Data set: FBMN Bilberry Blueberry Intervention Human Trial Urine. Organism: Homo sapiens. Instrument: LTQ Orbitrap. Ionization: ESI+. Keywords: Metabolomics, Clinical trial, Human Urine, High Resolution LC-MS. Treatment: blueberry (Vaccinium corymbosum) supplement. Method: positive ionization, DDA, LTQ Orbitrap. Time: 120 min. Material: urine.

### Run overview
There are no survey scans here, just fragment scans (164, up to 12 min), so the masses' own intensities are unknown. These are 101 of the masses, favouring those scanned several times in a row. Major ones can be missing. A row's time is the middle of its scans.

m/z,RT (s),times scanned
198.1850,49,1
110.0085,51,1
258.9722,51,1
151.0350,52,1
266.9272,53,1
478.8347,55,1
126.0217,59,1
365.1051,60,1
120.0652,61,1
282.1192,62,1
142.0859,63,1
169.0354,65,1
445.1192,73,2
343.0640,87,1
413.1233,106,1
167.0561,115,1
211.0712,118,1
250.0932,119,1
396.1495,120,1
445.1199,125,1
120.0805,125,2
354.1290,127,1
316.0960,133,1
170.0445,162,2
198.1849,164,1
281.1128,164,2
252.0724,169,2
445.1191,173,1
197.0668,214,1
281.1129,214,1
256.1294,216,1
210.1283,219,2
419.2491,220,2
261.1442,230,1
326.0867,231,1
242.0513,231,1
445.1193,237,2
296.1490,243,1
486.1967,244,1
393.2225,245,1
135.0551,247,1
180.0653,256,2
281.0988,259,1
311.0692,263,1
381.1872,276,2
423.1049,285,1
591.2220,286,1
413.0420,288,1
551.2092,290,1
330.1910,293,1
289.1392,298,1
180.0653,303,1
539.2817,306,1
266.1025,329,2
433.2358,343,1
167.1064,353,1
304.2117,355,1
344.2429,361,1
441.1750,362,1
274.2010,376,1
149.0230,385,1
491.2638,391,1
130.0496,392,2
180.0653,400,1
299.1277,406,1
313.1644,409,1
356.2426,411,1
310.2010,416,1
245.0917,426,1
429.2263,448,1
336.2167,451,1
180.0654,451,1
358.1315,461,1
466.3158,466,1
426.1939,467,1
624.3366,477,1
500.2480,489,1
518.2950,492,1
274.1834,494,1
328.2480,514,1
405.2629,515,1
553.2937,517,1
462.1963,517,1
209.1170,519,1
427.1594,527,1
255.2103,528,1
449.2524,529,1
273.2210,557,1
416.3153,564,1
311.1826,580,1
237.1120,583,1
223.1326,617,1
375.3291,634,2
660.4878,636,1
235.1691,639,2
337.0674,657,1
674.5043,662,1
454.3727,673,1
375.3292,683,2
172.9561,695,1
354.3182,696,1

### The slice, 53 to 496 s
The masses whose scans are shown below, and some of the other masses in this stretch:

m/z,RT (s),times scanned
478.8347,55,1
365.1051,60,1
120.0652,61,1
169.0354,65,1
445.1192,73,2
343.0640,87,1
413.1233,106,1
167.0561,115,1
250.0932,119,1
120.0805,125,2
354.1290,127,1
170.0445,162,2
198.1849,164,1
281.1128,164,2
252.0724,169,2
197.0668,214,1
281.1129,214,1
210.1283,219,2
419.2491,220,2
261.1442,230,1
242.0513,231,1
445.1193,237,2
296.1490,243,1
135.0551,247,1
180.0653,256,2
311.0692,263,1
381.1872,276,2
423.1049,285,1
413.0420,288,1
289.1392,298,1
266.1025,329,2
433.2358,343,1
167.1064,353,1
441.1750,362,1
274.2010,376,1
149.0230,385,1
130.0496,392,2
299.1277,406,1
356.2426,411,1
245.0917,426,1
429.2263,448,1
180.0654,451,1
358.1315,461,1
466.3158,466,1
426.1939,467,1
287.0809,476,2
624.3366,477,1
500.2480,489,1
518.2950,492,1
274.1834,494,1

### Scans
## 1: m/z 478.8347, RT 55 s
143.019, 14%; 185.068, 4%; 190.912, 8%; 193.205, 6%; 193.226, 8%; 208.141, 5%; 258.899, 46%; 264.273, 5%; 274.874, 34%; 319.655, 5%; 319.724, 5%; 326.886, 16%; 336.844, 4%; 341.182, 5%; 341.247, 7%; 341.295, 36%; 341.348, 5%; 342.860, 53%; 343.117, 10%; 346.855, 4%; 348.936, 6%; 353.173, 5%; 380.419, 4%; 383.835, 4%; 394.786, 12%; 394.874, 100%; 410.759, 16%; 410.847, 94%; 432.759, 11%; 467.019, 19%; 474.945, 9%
Reads as inorganic or metal-containing ion. Estimated probability 0.80.

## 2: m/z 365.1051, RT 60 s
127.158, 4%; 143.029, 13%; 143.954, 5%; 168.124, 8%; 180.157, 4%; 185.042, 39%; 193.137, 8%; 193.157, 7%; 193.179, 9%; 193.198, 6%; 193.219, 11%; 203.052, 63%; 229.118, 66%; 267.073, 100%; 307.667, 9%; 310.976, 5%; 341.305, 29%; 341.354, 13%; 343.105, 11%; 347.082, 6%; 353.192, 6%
C12H22NaO11+; most likely C12H22O11 as [M+Na]+. No structure assigned.

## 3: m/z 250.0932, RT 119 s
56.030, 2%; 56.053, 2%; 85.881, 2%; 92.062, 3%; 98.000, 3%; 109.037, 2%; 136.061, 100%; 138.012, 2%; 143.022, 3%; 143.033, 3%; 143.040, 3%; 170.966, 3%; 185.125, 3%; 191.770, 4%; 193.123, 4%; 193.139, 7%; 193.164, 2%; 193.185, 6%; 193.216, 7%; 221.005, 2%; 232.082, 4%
C10H12N5O3+; most likely C10H11N5O3 as [M+H]+. No structure assigned. Estimated probability 0.72.
Assigned peaks:
m/z 136.061 C5H6N5+
m/z 232.082 C10H10N5O2+ (H2O lost)
Structure candidates for C10H11N5O3 [M+H]+, most likely first:
Nc1ncnc2c1ncn2C1OC(CO)C2OC21 12%
3-(6-aminopurin-9-yl)-2-oxabicyclo[3.1.0]hexane-5,6-diol, Nc1ncnc2c1ncn2C1CC2(O)C(O)C2O1 5%
2-(6-aminopurin-9-yl)-5-methylideneoxolane-3,4-diol, C=C1OC(n2cnc3c(N)ncnc32)C(O)C1O 4%
something else 79%

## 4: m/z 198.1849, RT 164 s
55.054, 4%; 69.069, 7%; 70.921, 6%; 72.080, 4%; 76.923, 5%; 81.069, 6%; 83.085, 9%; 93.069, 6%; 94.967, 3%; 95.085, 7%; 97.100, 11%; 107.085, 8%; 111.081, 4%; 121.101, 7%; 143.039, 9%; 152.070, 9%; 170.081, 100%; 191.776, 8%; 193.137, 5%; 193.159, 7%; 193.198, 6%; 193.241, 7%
Tentative composition C12H24NO+. Much of the strong signal is not assigned to this ion.

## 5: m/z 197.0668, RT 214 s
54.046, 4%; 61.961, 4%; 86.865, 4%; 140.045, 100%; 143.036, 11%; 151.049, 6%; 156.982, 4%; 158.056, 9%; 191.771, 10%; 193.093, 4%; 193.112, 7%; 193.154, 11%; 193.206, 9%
Tentatively 1,7-dimethyluric acid, Cn1c(=O)[nH]c2[nH]c(=O)n(C)c2c1=O (C7H8N4O3, [M+H]+). Estimated probability 0.56.
Assigned peaks:
m/z 140.045 C5H6N3O2+ (C2H3NO lost)
m/z 158.056 C5H8N3O3+ (C2HN lost)
Structure candidates for C7H8N4O3 [M+H]+, most likely first:
1,7-dimethyluric acid, Cn1c(=O)[nH]c2[nH]c(=O)n(C)c2c1=O 56%
1,9-dimethyluric acid, Cn1c(=O)[nH]c2c([nH]c(=O)n2C)c1=O 9%
8-(hydroxymethyl)-1-methyl-3,7-dihydropurine-2,6-dione, Cn1c(=O)[nH]c2nc(CO)[nH]c2c1=O 3%
something else 32%

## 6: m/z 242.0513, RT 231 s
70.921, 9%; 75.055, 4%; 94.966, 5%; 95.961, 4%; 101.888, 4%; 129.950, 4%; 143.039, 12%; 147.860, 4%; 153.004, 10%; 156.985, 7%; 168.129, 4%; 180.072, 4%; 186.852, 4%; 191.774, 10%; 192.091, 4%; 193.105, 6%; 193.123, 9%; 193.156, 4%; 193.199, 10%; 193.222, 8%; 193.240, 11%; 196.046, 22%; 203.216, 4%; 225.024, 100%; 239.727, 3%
Tentative composition C7H16NO4S2+. Estimated probability 0.59.
Assigned peaks:
m/z 153.004 C4H9O2S2+ (C3H7NO2 lost)
m/z 196.046 C6H14NO2S2+ (CH2O2 lost)
m/z 225.024 C7H13O4S2+ (NH3 lost)

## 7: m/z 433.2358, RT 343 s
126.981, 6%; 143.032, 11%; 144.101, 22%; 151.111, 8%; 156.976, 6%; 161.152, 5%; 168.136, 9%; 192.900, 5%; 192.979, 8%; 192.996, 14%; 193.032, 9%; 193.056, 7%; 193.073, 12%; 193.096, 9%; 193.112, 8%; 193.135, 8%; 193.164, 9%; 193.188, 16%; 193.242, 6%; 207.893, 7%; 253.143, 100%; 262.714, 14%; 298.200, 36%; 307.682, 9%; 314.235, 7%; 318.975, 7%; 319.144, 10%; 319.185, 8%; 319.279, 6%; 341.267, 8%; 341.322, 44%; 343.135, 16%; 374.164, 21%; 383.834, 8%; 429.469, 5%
No confident match or formula.

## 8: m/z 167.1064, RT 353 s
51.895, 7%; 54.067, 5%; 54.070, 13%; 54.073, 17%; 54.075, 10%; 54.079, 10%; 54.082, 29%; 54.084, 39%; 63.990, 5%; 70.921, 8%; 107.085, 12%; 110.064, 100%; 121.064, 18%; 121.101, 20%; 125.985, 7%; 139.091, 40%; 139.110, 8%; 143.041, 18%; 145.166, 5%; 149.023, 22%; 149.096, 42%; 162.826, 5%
C10H15O2+; most likely C10H14O2 as [M+H]+. No structure assigned. Much of the strong signal is not assigned to this ion.

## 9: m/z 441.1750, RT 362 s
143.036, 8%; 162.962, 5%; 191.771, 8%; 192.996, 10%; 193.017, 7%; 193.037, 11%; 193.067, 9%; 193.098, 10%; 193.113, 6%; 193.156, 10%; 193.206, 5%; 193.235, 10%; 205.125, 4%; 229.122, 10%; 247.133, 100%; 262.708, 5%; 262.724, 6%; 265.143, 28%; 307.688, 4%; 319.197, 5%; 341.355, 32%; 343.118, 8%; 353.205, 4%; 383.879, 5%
Tentative composition C21H29O10+. Estimated probability 0.82.
Assigned peaks:
m/z 229.122 C15H17O2+
m/z 247.133 C15H19O3+
m/z 265.143 C15H21O4+

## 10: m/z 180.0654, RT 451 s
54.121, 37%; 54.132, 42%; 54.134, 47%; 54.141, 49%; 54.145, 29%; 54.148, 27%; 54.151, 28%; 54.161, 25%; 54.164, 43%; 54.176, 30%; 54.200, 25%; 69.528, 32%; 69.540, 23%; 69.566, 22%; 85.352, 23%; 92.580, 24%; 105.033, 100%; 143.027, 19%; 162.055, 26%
C9H10NO3+; most likely C9H9NO3 as [M+H]+. No structure assigned. Much of the strong signal is not assigned to this ion.

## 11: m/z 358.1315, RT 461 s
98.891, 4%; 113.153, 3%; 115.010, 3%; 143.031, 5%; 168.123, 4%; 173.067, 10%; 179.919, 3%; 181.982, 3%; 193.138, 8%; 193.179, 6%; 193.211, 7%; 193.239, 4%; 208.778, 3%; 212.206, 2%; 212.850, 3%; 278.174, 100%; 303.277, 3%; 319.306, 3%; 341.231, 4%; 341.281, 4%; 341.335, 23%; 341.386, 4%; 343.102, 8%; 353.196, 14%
Tentative composition C16H24NO6S+. Estimated probability 0.52.
Assigned peaks:
m/z 278.174 C16H24NO3+ (SO3 lost)

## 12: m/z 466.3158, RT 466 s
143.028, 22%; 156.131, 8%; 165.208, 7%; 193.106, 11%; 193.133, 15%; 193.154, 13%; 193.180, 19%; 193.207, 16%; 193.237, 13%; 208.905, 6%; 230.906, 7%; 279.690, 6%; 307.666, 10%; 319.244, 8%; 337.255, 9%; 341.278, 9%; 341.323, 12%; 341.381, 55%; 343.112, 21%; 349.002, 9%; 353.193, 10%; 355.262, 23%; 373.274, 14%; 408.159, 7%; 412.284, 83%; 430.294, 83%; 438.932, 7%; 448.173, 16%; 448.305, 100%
C26H44NO6+; most likely C26H43NO6 as [M+H]+. No structure assigned. Estimated probability 0.76.
Assigned peaks:
m/z 355.262 C24H35O2+
m/z 373.274 C24H37O3+ (C2H7NO3 lost)
m/z 412.284 C26H38NO3+ (3 H2O lost)
m/z 430.294 C26H40NO4+ (2 H2O lost)
m/z 448.305 C26H42NO5+ (H2O lost)

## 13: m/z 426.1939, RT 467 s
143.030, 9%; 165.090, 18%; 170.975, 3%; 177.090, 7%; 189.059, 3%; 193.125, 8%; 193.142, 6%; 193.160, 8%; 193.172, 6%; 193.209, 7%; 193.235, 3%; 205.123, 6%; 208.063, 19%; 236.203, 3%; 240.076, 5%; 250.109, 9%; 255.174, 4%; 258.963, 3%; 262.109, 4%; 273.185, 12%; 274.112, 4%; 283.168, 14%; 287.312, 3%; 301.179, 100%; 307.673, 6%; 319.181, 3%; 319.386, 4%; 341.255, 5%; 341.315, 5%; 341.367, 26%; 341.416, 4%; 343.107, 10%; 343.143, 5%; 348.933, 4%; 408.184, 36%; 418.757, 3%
Tentative composition C21H32NO6S+. Estimated probability 0.55.
Assigned peaks:
m/z 165.090 C10H13O2+
m/z 177.090 C11H13O2+
m/z 193.125 C9H21O2S+
m/z 205.123 C13H17O2+
m/z 208.063 C7H14NO4S+
m/z 250.109 C10H20NO4S+
m/z 255.174 C18H23O+
m/z 273.185 C18H25O2+
m/z 283.168 C19H23O2+
m/z 301.179 C19H25O3+
m/z 408.184 C21H30NO5S+ (H2O lost)

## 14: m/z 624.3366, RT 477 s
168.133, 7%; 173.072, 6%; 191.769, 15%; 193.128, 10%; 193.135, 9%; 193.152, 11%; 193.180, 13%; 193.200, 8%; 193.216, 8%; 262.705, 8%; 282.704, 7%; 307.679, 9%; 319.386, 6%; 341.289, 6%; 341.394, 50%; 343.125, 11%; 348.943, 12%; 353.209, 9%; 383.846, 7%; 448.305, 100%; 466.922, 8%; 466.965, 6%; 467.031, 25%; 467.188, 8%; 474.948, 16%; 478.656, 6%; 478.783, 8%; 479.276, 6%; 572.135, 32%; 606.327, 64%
Tentative composition C32H50NO11+. Estimated probability 0.58.
Assigned peaks:
m/z 343.125 C15H21NO8+•
m/z 353.209 C23H29O3+
m/z 448.305 C26H42NO5+
m/z 606.327 C32H48NO10+ (H2O lost)

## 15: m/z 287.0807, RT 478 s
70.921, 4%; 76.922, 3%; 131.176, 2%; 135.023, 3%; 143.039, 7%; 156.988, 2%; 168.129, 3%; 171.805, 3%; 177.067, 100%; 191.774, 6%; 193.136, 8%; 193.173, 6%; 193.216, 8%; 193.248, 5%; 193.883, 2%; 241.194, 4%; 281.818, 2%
Tentatively CCC1(COP(C)(=O)OC)COP(C)(=O)OC1 (C9H20O6P2, [M+H]+). This scan alone may not settle the call. Estimated probability 0.66.
Assigned peaks:
m/z 177.067 C7H14O3P+
Structure candidates for C9H20O6P2 [M+H]+, most likely first:
CCC1(COP(C)(=O)OC)COP(C)(=O)OC1 66%
something else 34%

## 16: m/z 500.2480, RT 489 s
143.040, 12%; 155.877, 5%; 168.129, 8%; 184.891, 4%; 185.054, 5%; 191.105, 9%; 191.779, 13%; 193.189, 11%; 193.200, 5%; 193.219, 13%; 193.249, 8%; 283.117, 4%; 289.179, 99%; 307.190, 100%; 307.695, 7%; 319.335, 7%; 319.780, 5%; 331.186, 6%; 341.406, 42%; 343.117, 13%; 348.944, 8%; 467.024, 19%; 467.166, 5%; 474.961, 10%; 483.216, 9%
Tentative composition C24H38NO10+. Estimated probability 0.79.
Assigned peaks:
m/z 191.105 C12H15O2+
m/z 283.117 C14H19O6+
m/z 289.179 C18H25O3+
m/z 307.190 C18H27O4+

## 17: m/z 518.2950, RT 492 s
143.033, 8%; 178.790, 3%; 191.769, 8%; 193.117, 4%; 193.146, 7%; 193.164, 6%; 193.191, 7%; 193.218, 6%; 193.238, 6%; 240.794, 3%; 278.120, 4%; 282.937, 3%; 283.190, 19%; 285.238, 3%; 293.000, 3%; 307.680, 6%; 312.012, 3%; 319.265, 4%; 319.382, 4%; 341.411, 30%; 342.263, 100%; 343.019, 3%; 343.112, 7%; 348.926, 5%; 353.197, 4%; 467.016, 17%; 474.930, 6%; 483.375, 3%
Tentative composition C25H44NO10+. Estimated probability 0.80.
Assigned peaks:
m/z 283.190 C16H27O4+
m/z 342.263 C19H36NO4+

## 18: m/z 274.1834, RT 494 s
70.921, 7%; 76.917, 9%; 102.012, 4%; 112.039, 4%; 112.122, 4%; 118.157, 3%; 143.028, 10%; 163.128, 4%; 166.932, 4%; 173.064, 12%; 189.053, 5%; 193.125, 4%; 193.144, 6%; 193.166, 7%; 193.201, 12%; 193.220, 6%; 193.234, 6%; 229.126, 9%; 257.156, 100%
Tentative composition C14H28NO2S+. This scan alone may not settle the call. Estimated probability 0.69.
Assigned peaks:
m/z 193.125 C9H21O2S+ (C5H7N lost)
m/z 229.126 C12H21O2S+ (C2H7N lost)
m/z 257.156 C14H25O2S+ (NH3 lost)

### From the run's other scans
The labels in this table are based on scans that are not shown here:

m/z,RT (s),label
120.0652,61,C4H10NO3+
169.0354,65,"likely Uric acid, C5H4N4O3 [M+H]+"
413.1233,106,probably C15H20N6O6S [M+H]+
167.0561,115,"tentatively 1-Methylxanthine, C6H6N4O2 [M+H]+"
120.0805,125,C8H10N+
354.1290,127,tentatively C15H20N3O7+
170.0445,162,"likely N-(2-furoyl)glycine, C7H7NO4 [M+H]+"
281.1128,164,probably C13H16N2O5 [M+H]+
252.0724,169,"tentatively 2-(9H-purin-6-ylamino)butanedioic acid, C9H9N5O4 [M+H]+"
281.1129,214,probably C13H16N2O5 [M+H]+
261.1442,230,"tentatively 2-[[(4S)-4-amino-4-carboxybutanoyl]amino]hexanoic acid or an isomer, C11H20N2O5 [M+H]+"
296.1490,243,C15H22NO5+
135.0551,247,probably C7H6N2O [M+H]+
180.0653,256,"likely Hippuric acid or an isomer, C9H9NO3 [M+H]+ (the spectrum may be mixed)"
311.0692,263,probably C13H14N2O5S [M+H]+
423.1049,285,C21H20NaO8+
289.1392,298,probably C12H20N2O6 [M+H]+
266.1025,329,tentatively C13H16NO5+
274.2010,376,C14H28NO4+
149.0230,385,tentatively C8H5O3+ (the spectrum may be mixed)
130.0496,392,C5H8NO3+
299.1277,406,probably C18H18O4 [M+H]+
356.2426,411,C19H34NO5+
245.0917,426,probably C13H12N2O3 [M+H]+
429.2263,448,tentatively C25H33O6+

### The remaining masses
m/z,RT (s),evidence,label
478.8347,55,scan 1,probably an inorganic or metal-containing ion
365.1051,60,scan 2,probably C12H22O11 [M+Na]+
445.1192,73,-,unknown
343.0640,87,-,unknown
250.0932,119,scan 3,probably C10H11N5O3 [M+H]+
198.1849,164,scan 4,tentatively C12H24NO+ (the spectrum may be mixed)
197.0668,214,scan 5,"tentatively 1,7-dimethyluric acid, C7H8N4O3 [M+H]+"
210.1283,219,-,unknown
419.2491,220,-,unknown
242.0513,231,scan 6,tentatively C7H16NO4S2+
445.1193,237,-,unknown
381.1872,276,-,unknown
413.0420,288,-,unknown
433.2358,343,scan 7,unknown
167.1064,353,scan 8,probably C10H14O2 [M+H]+ (the spectrum may be mixed)
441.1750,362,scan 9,tentatively C21H29O10+
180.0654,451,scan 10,probably C9H9NO3 [M+H]+ (the spectrum may be mixed)
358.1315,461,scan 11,tentatively C16H24NO6S+
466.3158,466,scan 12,probably C26H43NO6 [M+H]+
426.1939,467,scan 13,tentatively C21H32NO6S+
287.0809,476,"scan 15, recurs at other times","tentatively CCC1(COP(C)(=O)OC)COP(C)(=O)OC1, C9H20O6P2 [M+H]+, usually a lab contaminant (perhaps background, or a peak's tail)"
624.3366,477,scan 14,tentatively C32H50NO11+
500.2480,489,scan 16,tentatively C24H38NO10+
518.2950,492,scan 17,tentatively C25H44NO10+
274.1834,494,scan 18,tentatively C14H28NO2S+